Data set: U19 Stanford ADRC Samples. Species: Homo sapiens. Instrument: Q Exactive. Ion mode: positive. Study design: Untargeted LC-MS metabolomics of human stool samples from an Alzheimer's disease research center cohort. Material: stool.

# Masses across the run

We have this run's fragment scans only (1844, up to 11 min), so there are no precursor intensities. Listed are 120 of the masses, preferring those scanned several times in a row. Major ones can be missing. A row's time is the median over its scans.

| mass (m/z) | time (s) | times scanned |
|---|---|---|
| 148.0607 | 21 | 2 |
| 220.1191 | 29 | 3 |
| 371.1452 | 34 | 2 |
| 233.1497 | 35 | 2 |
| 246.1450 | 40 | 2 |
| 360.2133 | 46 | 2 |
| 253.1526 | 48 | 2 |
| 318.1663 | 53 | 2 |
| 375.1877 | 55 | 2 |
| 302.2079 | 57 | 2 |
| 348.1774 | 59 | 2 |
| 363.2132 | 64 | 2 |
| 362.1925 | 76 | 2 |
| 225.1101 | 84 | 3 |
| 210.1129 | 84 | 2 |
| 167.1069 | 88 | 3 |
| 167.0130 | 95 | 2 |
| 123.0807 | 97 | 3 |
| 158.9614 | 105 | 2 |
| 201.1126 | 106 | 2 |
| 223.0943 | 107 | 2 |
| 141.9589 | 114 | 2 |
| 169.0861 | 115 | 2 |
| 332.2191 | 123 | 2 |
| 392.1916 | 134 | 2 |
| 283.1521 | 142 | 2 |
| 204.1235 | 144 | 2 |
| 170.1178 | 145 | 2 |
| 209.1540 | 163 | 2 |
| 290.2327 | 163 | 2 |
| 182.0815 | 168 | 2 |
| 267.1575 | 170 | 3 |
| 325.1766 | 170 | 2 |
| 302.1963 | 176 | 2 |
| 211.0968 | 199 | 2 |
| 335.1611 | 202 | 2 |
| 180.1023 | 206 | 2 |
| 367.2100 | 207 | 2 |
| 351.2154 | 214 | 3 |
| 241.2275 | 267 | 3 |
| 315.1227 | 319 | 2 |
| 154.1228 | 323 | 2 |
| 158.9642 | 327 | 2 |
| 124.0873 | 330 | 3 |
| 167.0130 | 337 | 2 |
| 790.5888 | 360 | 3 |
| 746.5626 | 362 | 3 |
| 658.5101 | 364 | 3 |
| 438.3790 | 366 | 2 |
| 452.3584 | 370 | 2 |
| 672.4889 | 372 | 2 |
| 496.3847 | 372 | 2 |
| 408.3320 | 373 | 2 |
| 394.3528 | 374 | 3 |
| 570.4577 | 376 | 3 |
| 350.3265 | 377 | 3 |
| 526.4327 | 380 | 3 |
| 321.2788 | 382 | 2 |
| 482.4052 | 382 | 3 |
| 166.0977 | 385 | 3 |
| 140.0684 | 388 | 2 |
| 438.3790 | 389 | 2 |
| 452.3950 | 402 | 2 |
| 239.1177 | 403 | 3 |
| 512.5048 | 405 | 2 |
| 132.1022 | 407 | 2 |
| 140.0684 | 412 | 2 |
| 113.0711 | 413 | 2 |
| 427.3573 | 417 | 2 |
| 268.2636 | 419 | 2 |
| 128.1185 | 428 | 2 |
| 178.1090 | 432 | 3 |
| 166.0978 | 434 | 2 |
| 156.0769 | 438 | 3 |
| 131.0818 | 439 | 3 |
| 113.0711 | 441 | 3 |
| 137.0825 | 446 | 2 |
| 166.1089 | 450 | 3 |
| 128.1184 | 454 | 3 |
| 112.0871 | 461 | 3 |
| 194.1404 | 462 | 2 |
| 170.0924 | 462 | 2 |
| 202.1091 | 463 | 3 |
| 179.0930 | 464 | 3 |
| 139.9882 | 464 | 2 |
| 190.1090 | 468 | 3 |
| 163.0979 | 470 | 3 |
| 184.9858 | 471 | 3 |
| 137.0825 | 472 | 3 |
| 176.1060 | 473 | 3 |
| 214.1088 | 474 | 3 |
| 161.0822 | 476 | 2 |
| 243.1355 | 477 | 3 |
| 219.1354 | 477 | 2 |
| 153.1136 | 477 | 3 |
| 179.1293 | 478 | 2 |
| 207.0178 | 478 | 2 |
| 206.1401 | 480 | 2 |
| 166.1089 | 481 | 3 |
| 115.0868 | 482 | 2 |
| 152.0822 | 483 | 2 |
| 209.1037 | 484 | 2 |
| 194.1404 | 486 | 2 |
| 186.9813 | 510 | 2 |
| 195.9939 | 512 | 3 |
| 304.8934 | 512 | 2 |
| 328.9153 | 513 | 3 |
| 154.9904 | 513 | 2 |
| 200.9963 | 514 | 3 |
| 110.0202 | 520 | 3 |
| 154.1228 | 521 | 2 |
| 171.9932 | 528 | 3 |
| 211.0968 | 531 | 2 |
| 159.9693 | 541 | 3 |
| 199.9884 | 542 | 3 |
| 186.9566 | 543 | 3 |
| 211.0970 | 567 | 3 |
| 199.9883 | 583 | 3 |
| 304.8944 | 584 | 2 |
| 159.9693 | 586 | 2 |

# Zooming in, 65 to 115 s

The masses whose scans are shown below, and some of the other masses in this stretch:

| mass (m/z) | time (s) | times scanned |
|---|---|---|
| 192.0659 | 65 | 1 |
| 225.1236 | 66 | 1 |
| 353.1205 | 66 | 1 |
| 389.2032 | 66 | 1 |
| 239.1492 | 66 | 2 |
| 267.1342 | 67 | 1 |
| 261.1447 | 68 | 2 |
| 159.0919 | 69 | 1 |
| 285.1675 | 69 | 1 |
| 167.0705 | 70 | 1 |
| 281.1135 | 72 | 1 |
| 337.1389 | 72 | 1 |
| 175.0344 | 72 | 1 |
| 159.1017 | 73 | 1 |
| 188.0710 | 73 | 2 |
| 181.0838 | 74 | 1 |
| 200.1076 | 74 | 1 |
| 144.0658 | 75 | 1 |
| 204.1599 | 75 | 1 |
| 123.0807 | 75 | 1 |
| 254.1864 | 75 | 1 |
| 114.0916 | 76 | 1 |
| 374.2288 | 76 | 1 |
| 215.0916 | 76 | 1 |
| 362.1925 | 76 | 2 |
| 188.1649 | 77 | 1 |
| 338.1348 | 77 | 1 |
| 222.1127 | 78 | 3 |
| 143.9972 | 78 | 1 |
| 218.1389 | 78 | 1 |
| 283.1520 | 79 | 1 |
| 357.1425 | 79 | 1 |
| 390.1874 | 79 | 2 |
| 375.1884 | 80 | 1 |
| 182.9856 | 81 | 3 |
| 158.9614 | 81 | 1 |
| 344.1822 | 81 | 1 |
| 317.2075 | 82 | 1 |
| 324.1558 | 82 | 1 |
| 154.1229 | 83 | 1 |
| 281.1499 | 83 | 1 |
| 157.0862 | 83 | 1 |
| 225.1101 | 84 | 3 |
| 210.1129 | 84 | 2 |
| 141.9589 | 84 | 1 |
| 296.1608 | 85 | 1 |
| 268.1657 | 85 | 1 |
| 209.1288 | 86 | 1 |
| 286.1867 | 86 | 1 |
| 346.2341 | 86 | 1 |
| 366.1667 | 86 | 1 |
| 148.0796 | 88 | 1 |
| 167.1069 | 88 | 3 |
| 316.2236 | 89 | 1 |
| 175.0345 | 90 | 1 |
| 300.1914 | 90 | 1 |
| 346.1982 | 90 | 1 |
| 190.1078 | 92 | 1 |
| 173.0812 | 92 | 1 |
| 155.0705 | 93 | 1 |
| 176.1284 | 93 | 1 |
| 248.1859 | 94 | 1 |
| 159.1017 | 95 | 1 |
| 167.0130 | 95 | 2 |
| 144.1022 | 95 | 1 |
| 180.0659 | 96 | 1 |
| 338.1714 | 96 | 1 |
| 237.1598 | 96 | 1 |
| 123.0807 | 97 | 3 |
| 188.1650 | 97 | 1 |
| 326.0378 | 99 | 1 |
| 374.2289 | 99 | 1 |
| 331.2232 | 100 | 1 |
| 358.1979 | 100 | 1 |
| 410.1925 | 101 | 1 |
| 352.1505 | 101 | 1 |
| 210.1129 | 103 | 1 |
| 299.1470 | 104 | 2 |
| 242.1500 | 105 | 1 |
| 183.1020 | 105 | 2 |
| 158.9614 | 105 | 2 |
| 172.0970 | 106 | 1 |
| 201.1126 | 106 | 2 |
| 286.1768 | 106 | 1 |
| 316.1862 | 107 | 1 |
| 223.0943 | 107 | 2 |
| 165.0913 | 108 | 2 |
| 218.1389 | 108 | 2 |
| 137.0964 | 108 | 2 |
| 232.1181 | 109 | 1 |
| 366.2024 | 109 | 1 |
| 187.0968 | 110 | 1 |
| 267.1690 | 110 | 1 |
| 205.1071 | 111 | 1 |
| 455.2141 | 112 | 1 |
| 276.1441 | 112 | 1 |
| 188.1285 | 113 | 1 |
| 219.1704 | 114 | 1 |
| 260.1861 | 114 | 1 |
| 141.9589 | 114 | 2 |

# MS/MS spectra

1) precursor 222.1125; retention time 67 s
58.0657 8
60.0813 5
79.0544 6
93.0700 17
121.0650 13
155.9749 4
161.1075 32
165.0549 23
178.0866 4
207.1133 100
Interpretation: Best ion formula, uncertain: C12H16NO3+. Some main peaks are unassigned, so the spectrum may be mixed.

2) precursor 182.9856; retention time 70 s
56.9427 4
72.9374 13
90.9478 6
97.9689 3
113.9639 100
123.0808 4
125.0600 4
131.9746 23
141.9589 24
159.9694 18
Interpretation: Likely inorganic or metal-containing ion. Estimated probability 0.80.

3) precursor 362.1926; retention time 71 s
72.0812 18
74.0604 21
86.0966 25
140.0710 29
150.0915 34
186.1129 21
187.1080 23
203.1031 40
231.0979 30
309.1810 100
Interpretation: Ion C15H28N3O7+, likely [M+H]+ of C15H27N3O7; structure open. Estimated probability 0.95.
Candidates for C15H27N3O7 [M+H]+, with the chance of each: Thr-Glu-Leu, CC(C)CC(NC(=O)C(CCC(=O)O)NC(=O)C(N)C(C)O)C(=O)O: 0.06 | Thr-Glu-Ile, CCC(C)C(NC(=O)C(CCC(=O)O)NC(=O)C(N)C(C)O)C(=O)O: 0.05 | not listed: 0.89
Fragment ions: 72.0812: C4H10N+ | 74.0604: C3H8NO+ | 86.0966: C5H12N+ | 140.0710: C7H10NO2+ | 150.0915: C9H12NO+ | 186.1129: C9H16NO3+ | 187.1080: C8H15N2O3+ | 203.1031: C8H15N2O4+ | 231.0979: C9H15N2O5+

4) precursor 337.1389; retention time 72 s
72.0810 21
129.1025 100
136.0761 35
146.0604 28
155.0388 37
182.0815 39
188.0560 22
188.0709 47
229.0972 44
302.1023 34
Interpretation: Ion C16H21N2O6+, likely [M+H]+ of C16H20N2O6; structure open. This scan alone may not settle the call. Estimated probability 0.76.
Candidates for C16H20N2O6 [M+H]+, with the chance of each: NC(Cc1cn(C2OCC(O)C(O)C2O)c2ccccc12)C(=O)O: 0.06 | NC(Cc1c(C2OCC(O)C(O)C2O)[nH]c2ccccc12)C(=O)O: 0.06 | NC(Cc1cn(C2OC(CO)C(O)C2O)c2ccccc12)C(=O)O (in silico): 0.04 | O=C(O)C1Cc2c([nH]c3ccccc23)C(C(O)C(O)C(O)CO)N1: 0.04 | not listed: 0.80
Fragment ions: 72.0810: C4H10N+ | 129.1025: C6H13N2O+ | 136.0761: C8H10NO+ | 146.0604: C9H8NO+ | 182.0815: C9H12NO3+ | 188.0560: C7H10NO5+ | 188.0709: C11H10NO2+ | 229.0972: C13H13N2O2+ | 302.1023: C16H16NO5+ loss of H2O + NH3

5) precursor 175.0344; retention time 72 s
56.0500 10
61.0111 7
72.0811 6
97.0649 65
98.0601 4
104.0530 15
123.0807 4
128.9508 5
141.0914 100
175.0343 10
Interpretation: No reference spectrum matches. Formula: undetermined.

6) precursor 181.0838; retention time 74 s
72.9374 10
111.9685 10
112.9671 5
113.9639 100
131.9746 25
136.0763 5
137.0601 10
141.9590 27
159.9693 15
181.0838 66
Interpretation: The ion is C8H14NaO3+. Another ion of the same compound would help confirm this. Some main peaks are unassigned, so the spectrum may be mixed.

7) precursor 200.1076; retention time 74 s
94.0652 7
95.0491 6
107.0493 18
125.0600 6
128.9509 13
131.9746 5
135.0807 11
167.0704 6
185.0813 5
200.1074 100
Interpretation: Ion C13H14NO+, likely [M+H]+ of C13H13NO; structure open.

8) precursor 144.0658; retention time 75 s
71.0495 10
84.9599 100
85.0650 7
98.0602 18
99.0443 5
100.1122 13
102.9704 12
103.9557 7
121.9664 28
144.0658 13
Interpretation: The ion is C6H10NO3+. Another ion of the same compound would help confirm this. Some main peaks are unassigned, so the spectrum may be mixed.

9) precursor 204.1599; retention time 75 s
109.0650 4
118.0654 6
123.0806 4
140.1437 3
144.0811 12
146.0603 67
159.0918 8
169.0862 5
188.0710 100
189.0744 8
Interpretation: Best ion formula, uncertain: C10H22NO3+. Another ion of the same compound would help confirm this. Some main peaks are unassigned, so the spectrum may be mixed.

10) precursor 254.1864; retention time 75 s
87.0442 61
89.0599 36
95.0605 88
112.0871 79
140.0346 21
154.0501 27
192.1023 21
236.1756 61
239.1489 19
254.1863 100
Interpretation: Ion C13H24N3O2+, likely [M+H]+ of C13H23N3O2; structure open. Estimated probability 0.87.
Fragment ions: 87.0442: C4H7O2+ | 95.0605: C5H7N2+ | 112.0871: C5H10N3+ | 236.1756: C13H22N3O+ loss of H2O | 254.1863: C13H24N3O2+ precursor

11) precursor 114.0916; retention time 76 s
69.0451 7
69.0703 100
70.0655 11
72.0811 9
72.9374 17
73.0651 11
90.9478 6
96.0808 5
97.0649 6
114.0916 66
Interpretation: The ion is C6H12NO+. Estimated probability 1.00.
Fragment ions: 69.0703: C5H9+ loss of CH3NO | 70.0655: C4H8N+ loss of C2H4O | 72.0811: C4H10N+ loss of C2H2O | 73.0651: C4H9O+ loss of C2H3N | 96.0808: C6H10N+ loss of H2O | 97.0649: C6H9O+ loss of NH3 | 114.0916: C6H12NO+ precursor

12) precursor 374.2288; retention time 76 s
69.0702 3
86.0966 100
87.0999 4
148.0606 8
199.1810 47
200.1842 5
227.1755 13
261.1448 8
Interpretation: Ion C17H32N3O6+, likely [M+H]+ of C17H31N3O6; structure open. Estimated probability 1.00.
Candidates for C17H31N3O6 [M+H]+, with the chance of each: Ile-Ile-Glu, CCC(C)C(N)C(=O)NC(C(=O)NC(CCC(=O)O)C(=O)O)C(C)CC: 0.06 | Leu-Leu-Glu, CC(C)CC(N)C(=O)NC(CC(C)C)C(=O)NC(CCC(=O)O)C(=O)O: 0.06 | Ile-Leu-Glu, CCC(C)C(N)C(=O)NC(CC(C)C)C(=O)NC(CCC(=O)O)C(=O)O: 0.05 | not listed: 0.83
Fragment ions: 86.0966: C5H12N+ | 148.0606: C5H10NO4+ | 199.1810: C11H23N2O+ | 227.1755: C12H23N2O2+ | 261.1448: C11H21N2O5+

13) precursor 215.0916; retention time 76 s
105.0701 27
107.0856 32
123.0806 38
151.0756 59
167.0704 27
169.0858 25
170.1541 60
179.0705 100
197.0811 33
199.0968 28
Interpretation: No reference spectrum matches. Formula: undetermined. Losses from the precursor: H2O to 197.0811, 2 H2O to 179.0705, CH2O2 to 169.0858, CH2O2 + H2O to 151.0756. By mass alone: 123.0806 C8H11O+, 107.0856 C8H11+, 105.0701 C8H9+.

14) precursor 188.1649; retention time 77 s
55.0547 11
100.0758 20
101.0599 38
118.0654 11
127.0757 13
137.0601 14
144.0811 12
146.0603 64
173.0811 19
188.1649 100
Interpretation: Ion C10H22NO2+, likely [M+H]+ of C10H21NO2; structure open.

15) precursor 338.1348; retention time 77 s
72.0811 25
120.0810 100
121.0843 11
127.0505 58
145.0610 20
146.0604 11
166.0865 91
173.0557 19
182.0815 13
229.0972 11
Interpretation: Ion C15H20N3O6+, likely [M+H]+ of C15H19N3O6; structure open. Estimated probability 0.97.
Candidates for C15H19N3O6 [M+H]+, with the chance of each: Gly-Asp-Phe, NCC(=O)NC(CC(=O)O)C(=O)NC(Cc1ccccc1)C(=O)O: 0.28 | not listed: 0.72
Fragment ions: 72.0811: C4H10N+ | 120.0810: C8H10N+ | 127.0505: C5H7N2O2+ | 145.0610: C5H9N2O3+ | 146.0604: C9H8NO+ | 166.0865: C9H12NO2+ | 173.0557: C6H9N2O4+ | 182.0815: C9H12NO3+ | 229.0972: C13H13N2O2+

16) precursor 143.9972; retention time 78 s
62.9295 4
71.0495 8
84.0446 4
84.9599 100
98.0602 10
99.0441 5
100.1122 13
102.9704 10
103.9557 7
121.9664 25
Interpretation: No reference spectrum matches. Formula: undetermined.

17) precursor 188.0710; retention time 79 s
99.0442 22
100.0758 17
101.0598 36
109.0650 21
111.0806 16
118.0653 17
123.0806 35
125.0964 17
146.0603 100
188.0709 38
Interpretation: Best ion formula, uncertain: C11H10NO2+.

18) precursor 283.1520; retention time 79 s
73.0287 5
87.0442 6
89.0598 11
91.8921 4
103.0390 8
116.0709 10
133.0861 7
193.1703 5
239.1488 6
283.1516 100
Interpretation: Best ion formula, uncertain: C13H24NaO5+. This spectrum alone may not be enough to confirm it. Estimated probability 0.66.
Fragment ions: 73.0287: C3H5O2+ | 87.0442: C4H7O2+ | 89.0598: C4H9O2+ | 103.0390: C4H7O3+ | 133.0861: C6H13O3+ | 283.1516: C13H24NaO5+ precursor

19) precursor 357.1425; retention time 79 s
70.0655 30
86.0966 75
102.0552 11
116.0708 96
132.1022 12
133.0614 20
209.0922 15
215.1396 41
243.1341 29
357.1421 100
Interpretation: Best ion formula, uncertain: C17H22N2NaO5+. Another ion of the same compound would help confirm this. Estimated probability 0.75.
Fragment ions: 70.0655: C4H8N+ | 86.0966: C5H12N+ | 102.0552: C4H8NO2+ | 116.0708: C5H10NO2+ | 132.1022: C6H14NO2+ | 133.0614: C4H9N2O3+ | 209.0922: C10H13N2O3+ | 215.1396: C10H19N2O3+ | 243.1341: C11H19N2O4+ | 357.1421: C17H22N2NaO5+ precursor

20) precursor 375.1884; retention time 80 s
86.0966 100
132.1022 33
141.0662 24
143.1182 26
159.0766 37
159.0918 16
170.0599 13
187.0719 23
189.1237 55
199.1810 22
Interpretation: Best ion formula, uncertain: C15H27N4O7+. This scan alone may not settle the call. Estimated probability 0.57.
Fragment ions: 86.0966: C5H12N+ | 132.1022: C6H14NO2+ | 141.0662: C6H9N2O2+ | 143.1182: C7H15N2O+ | 159.0766: C6H11N2O3+ | 159.0918: C10H11N2+ | 170.0599: C11H8NO+ | 187.0719: C7H11N2O4+ | 189.1237: C8H17N2O3+ | 199.1810: C11H23N2O+

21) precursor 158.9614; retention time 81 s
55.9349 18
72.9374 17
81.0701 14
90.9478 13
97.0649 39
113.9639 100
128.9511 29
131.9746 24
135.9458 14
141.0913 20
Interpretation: Likely salt cluster ion. Estimated probability 0.80.

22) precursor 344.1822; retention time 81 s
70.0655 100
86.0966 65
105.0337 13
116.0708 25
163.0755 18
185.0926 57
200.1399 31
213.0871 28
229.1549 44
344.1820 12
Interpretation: Tentatively Asp-Pro-Ile, CCC(C)C(NC(=O)C1CCCN1C(=O)C(N)CC(=O)O)C(=O)O or a related isomer (C15H25N3O6, [M+H]+). Estimated probability 0.52.
Candidates for C15H25N3O6 [M+H]+, with the chance of each: Asp-Pro-Ile, CCC(C)C(NC(=O)C1CCCN1C(=O)C(N)CC(=O)O)C(=O)O: 0.24 | Asp-Pro-Leu, CC(C)CC(NC(=O)C1CCCN1C(=O)C(N)CC(=O)O)C(=O)O: 0.16 | not listed: 0.60
Fragment ions: 70.0655: C4H8N+ | 86.0966: C5H12N+ | 105.0337: C7H5O+ | 116.0708: C5H10NO2+ | 163.0755: C10H11O2+ | 185.0926: C8H13N2O3+ | 200.1399: C9H18N3O2+ | 213.0871: C9H13N2O4+ | 229.1549: C11H21N2O3+ | 344.1820: C15H26N3O6+ precursor

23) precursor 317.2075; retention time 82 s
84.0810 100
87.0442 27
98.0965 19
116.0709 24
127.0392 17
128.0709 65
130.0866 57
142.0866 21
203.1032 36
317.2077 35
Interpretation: Ion C15H29N2O5+, likely [M+H]+ of C15H28N2O5; structure open. Estimated probability 0.85.
Fragment ions: 84.0810: C5H10N+ | 87.0442: C4H7O2+ | 98.0965: C6H12N+ | 116.0709: C5H10NO2+ | 127.0392: C6H7O3+ | 128.0709: C6H10NO2+ | 130.0866: C6H12NO2+ | 142.0866: C7H12NO2+ | 203.1032: C8H15N2O4+ | 317.2077: C15H29N2O5+ precursor

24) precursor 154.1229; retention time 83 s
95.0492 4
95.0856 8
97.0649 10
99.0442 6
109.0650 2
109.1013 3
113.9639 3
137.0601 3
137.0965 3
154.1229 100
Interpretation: The ion is C9H16NO+. Estimated probability 0.98.
Fragment ions: 95.0492: C6H7O+ loss of C3H9N | 95.0856: C7H11+ loss of C2H5NO | 97.0649: C6H9O+ loss of C3H7N | 109.0650: C7H9O+ loss of C2H7N | 109.1013: C8H13+ loss of CH3NO | 137.0965: C9H13O+ loss of NH3 | 154.1229: C9H16NO+ precursor

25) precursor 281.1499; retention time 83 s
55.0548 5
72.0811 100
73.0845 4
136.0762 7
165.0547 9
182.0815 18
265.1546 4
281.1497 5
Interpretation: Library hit: Val-Tyr; C14H20N2O4; [M+H]+; CC(C)C(N)C(=O)NC(Cc1ccc(O)cc1)C(=O)O.
Fragment ions: 55.0548: C4H7+ | 72.0811: C4H10N+ valine immonium | 136.0762: C8H10NO+ tyrosine immonium | 165.0547: C9H9O3+ (piece *C(Cc1ccc(O)cc1)C(=O)O) | 182.0815: C9H12NO3+ (piece *NC(Cc1ccc(O)cc1)C(=O)O) | 281.1497: C14H21N2O4+ precursor

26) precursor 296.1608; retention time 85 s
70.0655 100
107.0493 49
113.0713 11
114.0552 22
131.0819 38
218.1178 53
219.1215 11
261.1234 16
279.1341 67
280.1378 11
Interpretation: The ion is C14H22N3O4+. Estimated probability 0.98.
Fragment ions: 70.0655: C4H8N+ | 107.0493: C7H7O+ | 113.0713: C5H9N2O+ | 114.0552: C5H8NO2+ | 131.0819: C5H11N2O2+ | 218.1178: C13H16NO2+ loss of CH6N2O2 | 261.1234: C14H17N2O3+ loss of H2O + NH3 | 279.1341: C14H19N2O4+ loss of NH3

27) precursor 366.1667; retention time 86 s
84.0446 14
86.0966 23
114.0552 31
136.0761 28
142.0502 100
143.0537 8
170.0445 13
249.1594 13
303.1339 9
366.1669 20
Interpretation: C17H24N3O6+ fits the precursor's mass; [M+H]+ of C17H23N3O6. Structure not assigned.
Fragment ions: 84.0446: C4H6NO+ | 86.0966: C5H12N+ | 114.0552: C5H8NO2+ | 136.0761: C8H10NO+ | 142.0502: C6H8NO3+ | 170.0445: C7H8NO4+ | 249.1594: C14H21N2O2+ | 303.1339: C16H19N2O4+ loss of CH5NO2 | 366.1669: C17H24N3O6+ precursor

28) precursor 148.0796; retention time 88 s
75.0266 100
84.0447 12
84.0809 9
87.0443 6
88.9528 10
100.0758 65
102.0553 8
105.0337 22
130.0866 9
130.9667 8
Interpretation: Ion C6H14NOS+, likely [M+H]+ of C6H13NOS; structure open. Estimated probability 0.96.
Candidates for C6H13NOS [M+H]+, with the chance of each: N-(2-methylsulfanylethyl)propanamide, CCC(=O)NCCSC (in silico): 0.22 | not listed: 0.78
Fragment ions: 75.0266: C3H7S+ loss of C3H7NO | 84.0447: C4H6NO+ | 84.0809: C5H10N+ loss of CH4OS | 100.0758: C5H10NO+ loss of CH4S

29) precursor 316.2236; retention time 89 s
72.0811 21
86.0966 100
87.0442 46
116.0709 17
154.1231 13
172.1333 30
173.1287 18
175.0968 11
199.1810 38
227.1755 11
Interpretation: Ion C15H30N3O4+, likely [M+H]+ of C15H29N3O4; structure open. Estimated probability 0.96.
Candidates for C15H29N3O4 [M+H]+, with the chance of each: Leu-Leu-Ala, CC(C)CC(N)C(=O)NC(CC(C)C)C(=O)NC(C)C(=O)O: 0.06 | Leu-Ala-Ile, CCC(C)C(NC(=O)C(C)NC(=O)C(N)CC(C)C)C(=O)O: 0.04 | not listed: 0.90
Fragment ions: 72.0811: C4H10N+ | 86.0966: C5H12N+ | 87.0442: C4H7O2+ | 116.0709: C5H10NO2+ | 154.1231: C9H16NO+ | 172.1333: C9H18NO2+ | 173.1287: C8H17N2O2+ | 175.0968: C8H15O4+ | 199.1810: C11H23N2O+ | 227.1755: C12H23N2O2+ loss of C3H7NO2

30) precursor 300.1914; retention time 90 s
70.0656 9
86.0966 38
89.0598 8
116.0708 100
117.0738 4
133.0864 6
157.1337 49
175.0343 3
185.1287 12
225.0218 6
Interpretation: Ion C14H26N3O4+, likely [M+H]+ of C14H25N3O4; structure open. Estimated probability 0.96. Class: Carboxylic acids and derivatives.
Candidates for C14H25N3O4 [M+H]+, with the chance of each: Ala-Ile-Pro, CCC(C)C(NC(=O)C(C)N)C(=O)N1CCCC1C(=O)O: 0.50 | Ala-Leu-Pro, CC(C)CC(NC(=O)C(C)N)C(=O)N1CCCC1C(=O)O: 0.04 | Leu-Ala-Pro, CC(C)CC(N)C(=O)NC(C)C(=O)N1CCCC1C(=O)O: 0.03 | not listed: 0.43
Fragment ions: 70.0656: C4H8N+ | 86.0966: C5H12N+ | 116.0708: C5H10NO2+ | 157.1337: C8H17N2O+ | 185.1287: C9H17N2O2+

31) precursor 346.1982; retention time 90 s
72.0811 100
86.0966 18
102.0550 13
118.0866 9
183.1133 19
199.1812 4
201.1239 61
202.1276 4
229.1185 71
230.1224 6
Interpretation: Ion C15H28N3O6+, likely [M+H]+ of C15H27N3O6; structure open. Estimated probability 1.00.
Candidates for C15H27N3O6 [M+H]+, with the chance of each: Val-Glu-Val, CC(C)C(N)C(=O)NC(CCC(=O)O)C(=O)NC(C(=O)O)C(C)C: 0.28 | Glu-Val-Val, CC(C)C(NC(=O)C(NC(=O)C(N)CCC(=O)O)C(C)C)C(=O)O: 0.10 | not listed: 0.62
Fragment ions: 72.0811: C4H10N+ | 86.0966: C5H12N+ | 102.0550: C4H8NO2+ | 118.0866: C5H12NO2+ | 183.1133: C9H15N2O2+ | 199.1812: C11H23N2O+ | 201.1239: C9H17N2O3+ | 229.1185: C10H17N2O4+

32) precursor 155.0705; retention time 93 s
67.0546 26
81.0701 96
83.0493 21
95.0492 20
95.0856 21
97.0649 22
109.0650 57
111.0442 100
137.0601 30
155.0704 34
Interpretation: Level 3: related to the [M+H]+ ion of 2-(hydroxymethyl)benzoic acid, O=C(O)c1ccccc1CO, with +H2 (+2.0157 Da). That gives C8H10O3 ([M+H]+). The scaffold is a hypothesis.
Fragment ions: 67.0546: C5H7+ loss of C3H4O3 | 81.0701: C6H9+ loss of C2H2O3 | 83.0493: C5H7O+ loss of C3H4O2 | 95.0492: C6H7O+ loss of C2H4O2 | 97.0649: C6H9O+ loss of C2H2O2 | 109.0650: C7H9O+ loss of CH2O2 | 111.0442: C6H7O2+ loss of C2H4O | 137.0601: C8H9O2+ loss of H2O | 155.0704: C8H11O3+ precursor

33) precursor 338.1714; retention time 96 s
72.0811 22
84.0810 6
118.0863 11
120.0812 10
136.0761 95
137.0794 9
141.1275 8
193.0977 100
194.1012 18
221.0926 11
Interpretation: Ion C16H24N3O5+, likely [M+H]+ of C16H23N3O5; structure open. Estimated probability 0.99.
Candidates for C16H23N3O5 [M+H]+, with the chance of each: Gly-Tyr-Val, CC(C)C(NC(=O)C(Cc1ccc(O)cc1)NC(=O)CN)C(=O)O: 0.43 | Tyr-Gly-Val, CC(C)C(NC(=O)CNC(=O)C(N)Cc1ccc(O)cc1)C(=O)O: 0.03 | not listed: 0.54
Fragment ions: 72.0811: C4H10N+ | 84.0810: C5H10N+ | 118.0863: C5H12NO2+ | 120.0812: C8H10N+ | 136.0761: C8H10NO+ | 141.1275: C9H17O+ | 193.0977: C10H13N2O2+ | 221.0926: C11H13N2O3+

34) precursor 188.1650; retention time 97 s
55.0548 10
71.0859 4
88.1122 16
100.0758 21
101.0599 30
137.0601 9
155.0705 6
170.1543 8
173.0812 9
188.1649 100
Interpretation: Ion C10H22NO2+, likely [M+H]+ of C10H21NO2; structure open. Estimated probability 0.99.
Candidates for C10H21NO2 [M+H]+, with the chance of each: 5-(3-methylbutylamino)pentanoic acid, CC(C)CCNCCCCC(=O)O: 0.06 | 5-(pentylamino)pentanoic acid, CCCCCNCCCCC(=O)O: 0.04 | not listed: 0.90
Fragment ions: 55.0548: C4H7+ | 71.0859: C5H11+ | 88.1122: C5H14N+ | 100.0758: C5H10NO+ loss of C5H12O | 101.0599: C5H9O2+ loss of C5H13N | 170.1543: C10H20NO+ loss of H2O | 188.1649: C10H22NO2+ precursor

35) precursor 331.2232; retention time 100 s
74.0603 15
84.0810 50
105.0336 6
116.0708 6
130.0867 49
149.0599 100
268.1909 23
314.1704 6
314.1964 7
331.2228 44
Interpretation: Level 4: C16H30N2O5 | [M+H]+.
Fragment ions: 74.0603: C3H8NO+ | 84.0810: C5H10N+ | 105.0336: C7H5O+ | 116.0708: C5H10NO2+ | 130.0867: C6H12NO2+ | 149.0599: C9H9O2+ | 268.1909: C15H26NO3+ loss of CH5NO2 | 314.1964: C16H28NO5+ loss of NH3 | 331.2228: C16H31N2O5+ precursor

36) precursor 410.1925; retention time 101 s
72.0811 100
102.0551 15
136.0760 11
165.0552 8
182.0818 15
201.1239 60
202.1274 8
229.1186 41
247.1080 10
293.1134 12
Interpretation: Ion C19H28N3O7+, likely [M+H]+ of C19H27N3O7; structure open. Estimated probability 1.00.
Candidates for C19H27N3O7 [M+H]+, with the chance of each: Val-Glu-Tyr, CC(C)C(N)C(=O)NC(CCC(=O)O)C(=O)NC(Cc1ccc(O)cc1)C(=O)O: 0.44 | Glu-Val-Tyr, CC(C)C(NC(=O)C(N)CCC(=O)O)C(=O)NC(Cc1ccc(O)cc1)C(=O)O: 0.05 | not listed: 0.51
Fragment ions: 72.0811: C4H10N+ | 102.0551: C4H8NO2+ | 136.0760: C8H10NO+ | 165.0552: C9H9O3+ | 182.0818: C9H12NO3+ | 201.1239: C9H17N2O3+ | 229.1186: C10H17N2O4+ | 247.1080: C13H15N2O3+ | 293.1134: C14H17N2O5+

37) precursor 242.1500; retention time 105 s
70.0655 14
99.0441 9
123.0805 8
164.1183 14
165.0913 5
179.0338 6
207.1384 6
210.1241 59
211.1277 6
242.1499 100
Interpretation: Ion C11H20N3O3+, likely [M+H]+ of C11H19N3O3; structure open. This scan alone may not settle the call. Estimated probability 0.72.
Fragment ions: 70.0655: C4H8N+ | 99.0441: C5H7O2+ | 123.0805: C8H11O+ | 164.1183: C9H14N3+ loss of C2H6O3 | 165.0913: C10H13O2+ loss of CH7N3O | 210.1241: C10H16N3O2+ loss of CH4O | 242.1499: C11H20N3O3+ precursor

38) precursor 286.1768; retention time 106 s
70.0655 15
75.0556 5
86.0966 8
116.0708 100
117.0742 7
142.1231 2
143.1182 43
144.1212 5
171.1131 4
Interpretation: Ion C13H24N3O4+, likely [M+H]+ of C13H23N3O4; structure open. Estimated probability 0.98. Class: Carboxylic acids and derivatives.
Candidates for C13H23N3O4 [M+H]+, with the chance of each: Ala-Val-Pro, CC(N)C(=O)NC(C(=O)N1CCCC1C(=O)O)C(C)C: 0.51 | Val-Ala-Pro, CC(NC(=O)C(N)C(C)C)C(=O)N1CCCC1C(=O)O: 0.04 | CC(C)CC(N)C(=O)NCC(=O)N1CCCC1C(=O)O: 0.04 | not listed: 0.41
Fragment ions: 70.0655: C4H8N+ | 75.0556: C2H7N2O+ | 86.0966: C5H12N+ | 116.0708: C5H10NO2+ | 143.1182: C7H15N2O+ | 171.1131: C8H15N2O2+

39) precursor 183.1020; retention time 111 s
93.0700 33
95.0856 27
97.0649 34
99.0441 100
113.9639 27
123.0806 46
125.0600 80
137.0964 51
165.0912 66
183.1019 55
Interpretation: The ion is C10H15O3+. Estimated probability 1.00.
Fragment ions: 93.0700: C7H9+ loss of C3H6O3 | 95.0856: C7H11+ loss of C3H4O3 | 97.0649: C6H9O+ loss of C4H6O2 | 99.0441: C5H7O2+ loss of C5H8O | 123.0806: C8H11O+ loss of C2H4O2 | 125.0600: C7H9O2+ loss of C3H6O | 137.0964: C9H13O+ loss of CH2O2 | 165.0912: C10H13O2+ loss of H2O | 183.1019: C10H15O3+ precursor

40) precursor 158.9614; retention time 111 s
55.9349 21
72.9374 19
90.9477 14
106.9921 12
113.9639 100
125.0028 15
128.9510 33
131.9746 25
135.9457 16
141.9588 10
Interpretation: Likely salt cluster ion. Estimated probability 0.80.

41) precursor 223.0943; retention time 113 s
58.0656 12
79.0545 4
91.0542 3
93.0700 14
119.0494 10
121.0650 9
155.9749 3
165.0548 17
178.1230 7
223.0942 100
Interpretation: Ion C10H16NaO4+, likely [M+Na]+ of C10H16O4; structure open.

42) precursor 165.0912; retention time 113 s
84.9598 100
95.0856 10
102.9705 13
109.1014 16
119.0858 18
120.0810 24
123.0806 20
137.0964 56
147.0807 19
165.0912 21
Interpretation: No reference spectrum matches. Formula: undetermined. Losses from the precursor: H2O to 147.0807, CO to 137.0964, C2H2O to 123.0806, CH2O2 to 119.0858. By mass alone: 137.0964 C9H13O+, 123.0806 C8H11O+, 120.0810 C8H10N+, 119.0858 C9H11+, 109.1014 C8H13+, 95.0856 C7H11+. Often a marker: 120.0810 (phenylalanine immonium); isomers are possible.

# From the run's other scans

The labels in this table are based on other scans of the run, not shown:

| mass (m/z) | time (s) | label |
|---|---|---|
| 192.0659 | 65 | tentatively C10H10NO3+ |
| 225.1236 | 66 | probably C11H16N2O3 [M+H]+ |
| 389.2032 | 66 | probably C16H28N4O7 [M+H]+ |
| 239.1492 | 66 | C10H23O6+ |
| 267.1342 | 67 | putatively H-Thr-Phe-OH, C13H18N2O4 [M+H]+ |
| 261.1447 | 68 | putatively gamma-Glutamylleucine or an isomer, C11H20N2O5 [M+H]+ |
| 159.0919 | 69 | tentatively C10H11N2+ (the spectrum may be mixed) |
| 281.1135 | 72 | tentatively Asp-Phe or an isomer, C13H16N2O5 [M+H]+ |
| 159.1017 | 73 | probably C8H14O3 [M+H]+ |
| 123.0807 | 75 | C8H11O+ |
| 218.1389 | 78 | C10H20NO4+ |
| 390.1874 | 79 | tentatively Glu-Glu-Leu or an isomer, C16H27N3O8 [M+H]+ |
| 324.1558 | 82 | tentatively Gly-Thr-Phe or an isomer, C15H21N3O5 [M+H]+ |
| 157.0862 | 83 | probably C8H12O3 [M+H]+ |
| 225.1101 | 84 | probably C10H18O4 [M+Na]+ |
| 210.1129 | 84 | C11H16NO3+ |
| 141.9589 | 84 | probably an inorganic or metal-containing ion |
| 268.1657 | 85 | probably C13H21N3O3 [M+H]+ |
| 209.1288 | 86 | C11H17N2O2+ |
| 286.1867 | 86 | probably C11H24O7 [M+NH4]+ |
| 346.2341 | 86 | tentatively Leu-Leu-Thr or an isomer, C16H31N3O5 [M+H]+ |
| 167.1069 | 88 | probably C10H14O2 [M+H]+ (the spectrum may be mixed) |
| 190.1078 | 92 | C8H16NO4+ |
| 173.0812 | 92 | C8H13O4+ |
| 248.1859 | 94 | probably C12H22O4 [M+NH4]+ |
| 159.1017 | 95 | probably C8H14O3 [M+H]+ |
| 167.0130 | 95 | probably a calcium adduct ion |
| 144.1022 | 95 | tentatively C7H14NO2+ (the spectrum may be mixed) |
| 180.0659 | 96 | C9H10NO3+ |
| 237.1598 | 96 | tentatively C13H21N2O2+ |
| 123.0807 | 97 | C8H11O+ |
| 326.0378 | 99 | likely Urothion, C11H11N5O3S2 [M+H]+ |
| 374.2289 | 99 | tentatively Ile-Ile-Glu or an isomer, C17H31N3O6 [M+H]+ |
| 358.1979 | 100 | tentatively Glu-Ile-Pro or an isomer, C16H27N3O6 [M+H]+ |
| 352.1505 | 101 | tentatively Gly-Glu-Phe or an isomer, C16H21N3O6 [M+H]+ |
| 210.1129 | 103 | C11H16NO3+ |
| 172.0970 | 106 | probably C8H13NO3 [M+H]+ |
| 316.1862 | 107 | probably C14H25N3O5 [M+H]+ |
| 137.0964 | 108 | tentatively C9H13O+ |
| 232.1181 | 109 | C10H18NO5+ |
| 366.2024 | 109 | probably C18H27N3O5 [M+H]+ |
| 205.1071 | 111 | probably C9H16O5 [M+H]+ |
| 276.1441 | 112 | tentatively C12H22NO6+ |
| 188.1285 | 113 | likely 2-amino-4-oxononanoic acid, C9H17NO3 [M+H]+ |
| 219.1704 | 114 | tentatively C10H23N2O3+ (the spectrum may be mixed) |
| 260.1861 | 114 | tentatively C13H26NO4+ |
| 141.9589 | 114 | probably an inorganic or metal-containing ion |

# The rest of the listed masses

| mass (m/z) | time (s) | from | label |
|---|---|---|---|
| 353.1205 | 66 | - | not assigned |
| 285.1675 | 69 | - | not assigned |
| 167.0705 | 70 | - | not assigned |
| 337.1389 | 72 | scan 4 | probably C16H20N2O6 [M+H]+ |
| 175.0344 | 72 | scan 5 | not assigned |
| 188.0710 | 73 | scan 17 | tentatively C11H10NO2+ |
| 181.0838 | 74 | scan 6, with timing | probably [M+Na]+ of the molecule that gives 159.1017 (C8H14O3) |
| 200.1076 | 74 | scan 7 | probably C13H13NO [M+H]+ |
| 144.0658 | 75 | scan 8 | probably C6H10NO3+ (the spectrum may be mixed) |
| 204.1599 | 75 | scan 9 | tentatively C10H22NO3+ (the spectrum may be mixed) |
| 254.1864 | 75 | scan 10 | probably C13H23N3O2 [M+H]+ |
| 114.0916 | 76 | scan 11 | C6H12NO+ |
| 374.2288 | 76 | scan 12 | probably C17H31N3O6 [M+H]+ |
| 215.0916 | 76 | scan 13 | not assigned |
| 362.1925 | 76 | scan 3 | probably C15H27N3O7 [M+H]+ |
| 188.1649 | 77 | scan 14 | probably C10H21NO2 [M+H]+ |
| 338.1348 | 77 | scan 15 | probably C15H19N3O6 [M+H]+ |
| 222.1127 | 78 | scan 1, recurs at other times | tentatively C12H16NO3+ (the spectrum may be mixed) (perhaps background, or a peak's tail) |
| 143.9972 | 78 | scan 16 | not assigned |
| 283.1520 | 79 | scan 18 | tentatively C13H24NaO5+ |
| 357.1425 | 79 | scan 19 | tentatively C17H22N2NaO5+ |
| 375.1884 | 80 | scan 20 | tentatively C15H27N4O7+ |
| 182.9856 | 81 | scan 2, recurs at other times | probably an inorganic or metal-containing ion (perhaps background, or a peak's tail) |
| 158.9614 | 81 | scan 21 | probably a salt cluster ion |
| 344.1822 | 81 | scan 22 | tentatively Asp-Pro-Ile or an isomer, C15H25N3O6 [M+H]+ |
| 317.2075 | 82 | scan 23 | probably C15H28N2O5 [M+H]+ |
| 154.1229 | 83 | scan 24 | C9H16NO+ |
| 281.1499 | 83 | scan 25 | putatively Val-Tyr, C14H20N2O4 [M+H]+ |
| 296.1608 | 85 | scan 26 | C14H22N3O4+ |
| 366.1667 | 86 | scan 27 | probably C17H23N3O6 [M+H]+ |
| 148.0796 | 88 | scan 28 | probably C6H13NOS [M+H]+ |
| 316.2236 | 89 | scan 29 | probably C15H29N3O4 [M+H]+ |
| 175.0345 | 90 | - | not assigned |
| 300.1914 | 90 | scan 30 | probably C14H25N3O4 [M+H]+ |
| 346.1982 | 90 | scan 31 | probably C15H27N3O6 [M+H]+ |
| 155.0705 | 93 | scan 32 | probably C8H10O3 [M+H]+ |
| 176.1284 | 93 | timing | probably [M+NH4]+ of the molecule that gives 159.1017 (C8H14O3) |
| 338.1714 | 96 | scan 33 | probably C16H23N3O5 [M+H]+ |
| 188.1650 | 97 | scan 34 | probably C10H21NO2 [M+H]+ |
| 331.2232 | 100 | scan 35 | probably C16H30N2O5 [M+H]+ |
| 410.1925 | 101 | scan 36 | probably C19H27N3O7 [M+H]+ |
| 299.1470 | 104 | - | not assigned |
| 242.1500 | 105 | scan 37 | probably C11H19N3O3 [M+H]+ |
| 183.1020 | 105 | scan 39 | C10H15O3+ |
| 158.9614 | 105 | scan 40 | probably a salt cluster ion |
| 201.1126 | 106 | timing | probably [M+H]+ of the molecule that gives 223.0943 (C10H16O4) |
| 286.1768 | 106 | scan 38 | probably C13H23N3O4 [M+H]+ |
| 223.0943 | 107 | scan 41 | probably C10H16O4 [M+Na]+ |
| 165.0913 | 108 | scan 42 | not assigned |
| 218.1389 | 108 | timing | probably [M+NH4]+ of the molecule that gives 223.0943 (C10H16O4) |
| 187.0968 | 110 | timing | probably [M+H-H2O]+ of the molecule that gives 205.1071 (C9H16O5) |
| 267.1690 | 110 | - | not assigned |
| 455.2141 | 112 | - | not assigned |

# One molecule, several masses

- At 73 s, 2 masses probably come from one molecule, C8H14O3: 159.1017 [M+H]+ and 181.0838 [M+Na]+.
- At 95 s, 2 masses probably come from one molecule, C8H14O3: 159.1017 [M+H]+ and 176.1284 [M+NH4]+.
- At 107 s, 3 masses probably come from one molecule, C10H16O4: 223.0943 [M+Na]+, 201.1126 [M+H]+ and 218.1389 [M+NH4]+.
- At 111 s, 2 masses probably come from one molecule, C9H16O5: 205.1071 [M+H]+ and 187.0968 [M+H-H2O]+.